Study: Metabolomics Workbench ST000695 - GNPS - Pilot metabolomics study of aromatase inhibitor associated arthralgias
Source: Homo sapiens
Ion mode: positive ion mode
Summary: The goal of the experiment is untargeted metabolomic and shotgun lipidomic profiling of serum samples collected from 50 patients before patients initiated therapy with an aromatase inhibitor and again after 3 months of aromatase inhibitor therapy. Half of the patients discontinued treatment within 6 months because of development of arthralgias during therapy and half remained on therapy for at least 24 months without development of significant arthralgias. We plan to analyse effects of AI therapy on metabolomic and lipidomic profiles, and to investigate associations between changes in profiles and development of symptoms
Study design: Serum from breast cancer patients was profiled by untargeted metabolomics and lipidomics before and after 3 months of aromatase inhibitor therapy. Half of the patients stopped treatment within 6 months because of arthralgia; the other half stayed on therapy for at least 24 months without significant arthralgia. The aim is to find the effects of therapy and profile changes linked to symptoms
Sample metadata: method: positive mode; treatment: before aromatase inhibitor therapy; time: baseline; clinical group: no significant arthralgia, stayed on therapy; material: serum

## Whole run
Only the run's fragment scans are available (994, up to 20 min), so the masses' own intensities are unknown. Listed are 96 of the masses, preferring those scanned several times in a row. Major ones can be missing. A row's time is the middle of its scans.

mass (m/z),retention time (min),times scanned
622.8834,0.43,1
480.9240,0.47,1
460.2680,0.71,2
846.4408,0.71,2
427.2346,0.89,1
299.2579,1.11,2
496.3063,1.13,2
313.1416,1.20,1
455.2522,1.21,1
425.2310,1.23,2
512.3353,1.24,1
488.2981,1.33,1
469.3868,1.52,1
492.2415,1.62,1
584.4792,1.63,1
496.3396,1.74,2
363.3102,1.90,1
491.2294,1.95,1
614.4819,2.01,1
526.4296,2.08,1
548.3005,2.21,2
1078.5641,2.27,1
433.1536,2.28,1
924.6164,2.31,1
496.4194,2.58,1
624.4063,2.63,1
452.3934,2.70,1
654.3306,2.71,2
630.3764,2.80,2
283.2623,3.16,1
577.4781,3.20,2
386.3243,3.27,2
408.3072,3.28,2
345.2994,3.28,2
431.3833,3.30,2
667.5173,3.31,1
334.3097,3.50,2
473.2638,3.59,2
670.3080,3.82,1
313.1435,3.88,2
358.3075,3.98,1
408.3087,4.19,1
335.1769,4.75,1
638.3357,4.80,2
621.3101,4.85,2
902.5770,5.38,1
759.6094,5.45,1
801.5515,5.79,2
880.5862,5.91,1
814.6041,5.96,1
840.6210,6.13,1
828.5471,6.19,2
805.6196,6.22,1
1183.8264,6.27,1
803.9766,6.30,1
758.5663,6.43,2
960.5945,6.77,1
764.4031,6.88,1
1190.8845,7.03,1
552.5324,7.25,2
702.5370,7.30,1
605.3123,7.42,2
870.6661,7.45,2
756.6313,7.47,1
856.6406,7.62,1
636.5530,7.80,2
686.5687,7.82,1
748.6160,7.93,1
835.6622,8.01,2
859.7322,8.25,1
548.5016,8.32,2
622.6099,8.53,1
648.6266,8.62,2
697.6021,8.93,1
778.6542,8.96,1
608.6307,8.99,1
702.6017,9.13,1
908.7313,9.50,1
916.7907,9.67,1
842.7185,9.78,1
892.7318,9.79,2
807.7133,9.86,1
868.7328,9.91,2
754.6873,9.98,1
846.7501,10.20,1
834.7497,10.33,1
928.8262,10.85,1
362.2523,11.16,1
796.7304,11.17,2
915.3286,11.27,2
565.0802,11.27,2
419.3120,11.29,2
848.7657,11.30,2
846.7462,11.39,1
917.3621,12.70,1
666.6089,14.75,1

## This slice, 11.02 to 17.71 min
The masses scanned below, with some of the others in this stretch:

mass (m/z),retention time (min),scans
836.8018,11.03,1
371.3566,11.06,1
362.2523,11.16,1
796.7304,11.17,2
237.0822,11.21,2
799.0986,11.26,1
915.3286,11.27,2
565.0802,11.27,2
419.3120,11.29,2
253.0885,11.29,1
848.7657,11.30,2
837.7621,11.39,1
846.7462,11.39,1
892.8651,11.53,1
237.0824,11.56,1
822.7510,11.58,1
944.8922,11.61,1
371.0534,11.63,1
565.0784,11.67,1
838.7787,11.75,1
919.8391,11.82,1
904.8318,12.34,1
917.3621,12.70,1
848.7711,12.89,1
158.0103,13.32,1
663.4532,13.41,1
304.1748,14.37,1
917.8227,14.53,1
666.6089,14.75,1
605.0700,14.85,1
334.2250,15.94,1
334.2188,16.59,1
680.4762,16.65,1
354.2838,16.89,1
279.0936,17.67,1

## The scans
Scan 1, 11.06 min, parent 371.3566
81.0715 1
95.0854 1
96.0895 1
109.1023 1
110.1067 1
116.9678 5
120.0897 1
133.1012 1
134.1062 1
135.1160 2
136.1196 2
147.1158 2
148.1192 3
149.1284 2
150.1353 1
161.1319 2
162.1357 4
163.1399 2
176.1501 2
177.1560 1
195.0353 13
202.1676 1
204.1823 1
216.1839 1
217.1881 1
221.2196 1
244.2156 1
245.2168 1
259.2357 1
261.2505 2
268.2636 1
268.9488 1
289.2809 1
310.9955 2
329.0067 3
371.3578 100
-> Ion formula probably C27H45+. The selected precursor is its M+2 isotope peak.

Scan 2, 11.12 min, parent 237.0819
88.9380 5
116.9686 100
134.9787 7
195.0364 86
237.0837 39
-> Reads as inorganic or metal-containing ion.

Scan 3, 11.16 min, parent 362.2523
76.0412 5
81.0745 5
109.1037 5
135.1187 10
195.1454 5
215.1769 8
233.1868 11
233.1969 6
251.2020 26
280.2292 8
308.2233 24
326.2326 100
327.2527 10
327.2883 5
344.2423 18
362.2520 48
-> Ion formula probably C18H36NO6+. This spectrum alone may not be enough to confirm it.
Peak assignments:
  m/z 251.2020 C16H27O2+
  m/z 280.2292 C17H30NO2+
  m/z 308.2233 C18H30NO3+
  m/z 326.2326 C18H32NO4+
  m/z 344.2423 C18H34NO5+
  m/z 362.2520 C18H36NO6+ precursor
Chance of each structure for C18H35NO6 [M+H]+:
  O=C(O)CNC(=O)CCCCCCCC(O)C(O)CCCCCCO (in silico): 0.10
  other: 0.90

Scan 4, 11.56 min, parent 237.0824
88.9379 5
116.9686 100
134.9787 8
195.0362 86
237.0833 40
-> Reads as inorganic or metal-containing ion.

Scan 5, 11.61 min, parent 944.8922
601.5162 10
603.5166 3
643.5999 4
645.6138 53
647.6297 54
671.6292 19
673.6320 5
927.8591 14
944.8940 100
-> Ion formula probably C61H118NO5+.
Peak assignments:
  m/z 643.5999 C43H79O3+
  m/z 645.6138 C43H81O3+
  m/z 647.6297 C43H83O3+
  m/z 671.6292 C45H83O3+
  m/z 944.8940 C61H118NO5+ precursor

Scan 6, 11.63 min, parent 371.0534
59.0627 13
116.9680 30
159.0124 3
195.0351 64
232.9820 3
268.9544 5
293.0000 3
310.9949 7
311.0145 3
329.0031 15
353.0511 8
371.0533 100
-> Reads as metal adduct ion.

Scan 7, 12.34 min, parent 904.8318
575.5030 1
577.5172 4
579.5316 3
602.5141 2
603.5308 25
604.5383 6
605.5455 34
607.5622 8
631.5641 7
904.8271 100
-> [M+NH4]+ of TG 54:2, C57H106O6 (rule-based lipid annotation). Sum composition; the individual chains are not resolved.
Peak assignments:
  m/z 575.5030 C37H67O4+
  m/z 577.5172 C37H69O4+
  m/z 579.5316 C37H71O4+
  m/z 603.5308 C39H71O4+
  m/z 607.5622 C39H75O4+
  m/z 631.5641 C41H75O4+
  m/z 904.8271 C57H110NO6+ precursor

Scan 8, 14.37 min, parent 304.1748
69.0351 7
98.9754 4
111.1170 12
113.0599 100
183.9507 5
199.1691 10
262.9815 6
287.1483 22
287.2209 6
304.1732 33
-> Tentatively C=C(C)C(=O)OCCOCCOCCOC(=O)C(=C)C (C14H22O6, [M+NH4]+). Likely class: Carboxylic acids and derivatives.
Peak assignments:
  m/z 111.1170 C8H15+
  m/z 113.0599 C6H9O2+
  m/z 199.1691 C12H23O2+
  m/z 287.1483 C14H23O6+
  m/z 304.1732 C14H26NO6+ precursor
Chance of each structure for C14H22O6 [M+NH4]+:
  C=C(C)C(=O)OCCOCCOCCOC(=O)C(=C)C: 0.67
  other: 0.33

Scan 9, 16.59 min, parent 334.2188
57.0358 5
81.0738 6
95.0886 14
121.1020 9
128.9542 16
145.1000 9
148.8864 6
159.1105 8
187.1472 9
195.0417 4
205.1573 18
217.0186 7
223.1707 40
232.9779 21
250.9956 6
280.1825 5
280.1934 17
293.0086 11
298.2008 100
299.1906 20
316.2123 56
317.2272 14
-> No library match. Ranked ion formulas (unconfirmed): C16H32NO6+, score 0.21. Neutral losses: 2 H2O to 298.2008. By mass alone: 121.1020 C9H13+.

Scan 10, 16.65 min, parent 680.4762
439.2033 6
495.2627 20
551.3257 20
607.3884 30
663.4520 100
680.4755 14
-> Likely Tris(2,4-di-tert-butylphenyl)phosphate, CC(C)(C)c1ccc(OP(=O)(Oc2ccc(C(C)(C)C)cc2C(C)(C)C)Oc2ccc(C(C)(C)C)cc2C(C)(C)C)c(C(C)(C)C)c1 or a close isomer (C42H63O4P, [M+NH4]+). Likely class: Organic phosphoric acids and derivatives.
Peak assignments:
  m/z 439.2033 C26H32O4P+
  m/z 495.2627 C30H40O4P+
  m/z 551.3257 C34H48O4P+
  m/z 607.3884 C38H56O4P+
  m/z 663.4520 C42H64O4P+
  m/z 680.4755 C42H67NO4P+ precursor
Chance of each structure for C42H63O4P [M+NH4]+:
  Tris(2,4-di-tert-butylphenyl)phosphate, CC(C)(C)c1ccc(OP(=O)(Oc2ccc(C(C)(C)C)cc2C(C)(C)C)Oc2ccc(C(C)(C)C)cc2C(C)(C)C)c(C(C)(C)C)c1: 0.36
  tris(3,5-ditert-butylphenyl) phosphate, CC(C)(C)c1cc(OP(=O)(Oc2cc(C(C)(C)C)cc(C(C)(C)C)c2)Oc2cc(C(C)(C)C)cc(C(C)(C)C)c2)cc(C(C)(C)C)c1: 0.04
  other: 0.60

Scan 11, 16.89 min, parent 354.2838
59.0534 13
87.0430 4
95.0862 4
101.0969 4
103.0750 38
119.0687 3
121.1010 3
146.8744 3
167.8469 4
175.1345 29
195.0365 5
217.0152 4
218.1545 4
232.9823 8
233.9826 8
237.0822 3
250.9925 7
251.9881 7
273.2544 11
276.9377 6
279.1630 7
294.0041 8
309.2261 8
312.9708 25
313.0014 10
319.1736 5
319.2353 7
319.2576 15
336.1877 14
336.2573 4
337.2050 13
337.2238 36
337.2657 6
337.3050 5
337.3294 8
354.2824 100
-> Ion formula probably C17H40NO6+. This spectrum alone may not be enough to confirm it.

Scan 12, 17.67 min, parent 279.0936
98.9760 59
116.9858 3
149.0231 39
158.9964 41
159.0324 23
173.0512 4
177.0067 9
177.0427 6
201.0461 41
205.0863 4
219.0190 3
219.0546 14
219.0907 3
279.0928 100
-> Composition C18H16OP+; not identified further. Some main peaks are unassigned, so the spectrum may be mixed.

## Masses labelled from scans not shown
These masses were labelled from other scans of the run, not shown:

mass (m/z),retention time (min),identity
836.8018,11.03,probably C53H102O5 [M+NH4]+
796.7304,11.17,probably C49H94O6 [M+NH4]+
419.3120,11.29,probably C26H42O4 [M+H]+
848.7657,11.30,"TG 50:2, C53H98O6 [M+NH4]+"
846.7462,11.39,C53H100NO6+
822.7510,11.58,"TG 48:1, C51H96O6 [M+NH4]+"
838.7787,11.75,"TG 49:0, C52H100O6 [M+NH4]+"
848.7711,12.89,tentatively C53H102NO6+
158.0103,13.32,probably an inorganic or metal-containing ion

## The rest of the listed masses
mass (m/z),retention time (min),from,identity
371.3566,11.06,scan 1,perhaps an isotope peak of C27H45+
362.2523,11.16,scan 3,tentatively C18H36NO6+
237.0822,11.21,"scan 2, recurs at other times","probably an inorganic or metal-containing ion (perhaps background, or a peak's tail)"
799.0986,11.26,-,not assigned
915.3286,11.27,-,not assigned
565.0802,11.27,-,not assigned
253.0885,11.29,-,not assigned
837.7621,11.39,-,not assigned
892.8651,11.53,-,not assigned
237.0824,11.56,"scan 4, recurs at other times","probably an inorganic or metal-containing ion (perhaps background, or a peak's tail)"
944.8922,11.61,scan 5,tentatively C61H118NO5+
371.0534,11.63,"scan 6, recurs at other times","probably a metal adduct ion (perhaps background, or a peak's tail)"
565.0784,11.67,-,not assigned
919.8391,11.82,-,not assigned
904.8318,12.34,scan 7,"TG 54:2, C57H106O6 [M+NH4]+"
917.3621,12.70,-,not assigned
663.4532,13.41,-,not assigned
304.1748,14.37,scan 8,"tentatively C=C(C)C(=O)OCCOCCOCCOC(=O)C(=C)C, C14H22O6 [M+NH4]+, usually a lab contaminant"
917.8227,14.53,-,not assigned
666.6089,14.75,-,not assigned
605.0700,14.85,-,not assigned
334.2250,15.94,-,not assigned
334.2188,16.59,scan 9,not assigned
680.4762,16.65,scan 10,"likely Tris(2,4-di-tert-butylphenyl)phosphate or an isomer, C42H63O4P [M+NH4]+, usually a lab contaminant"
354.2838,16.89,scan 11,tentatively C17H40NO6+
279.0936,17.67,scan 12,probably C18H16OP+ (the spectrum may be mixed)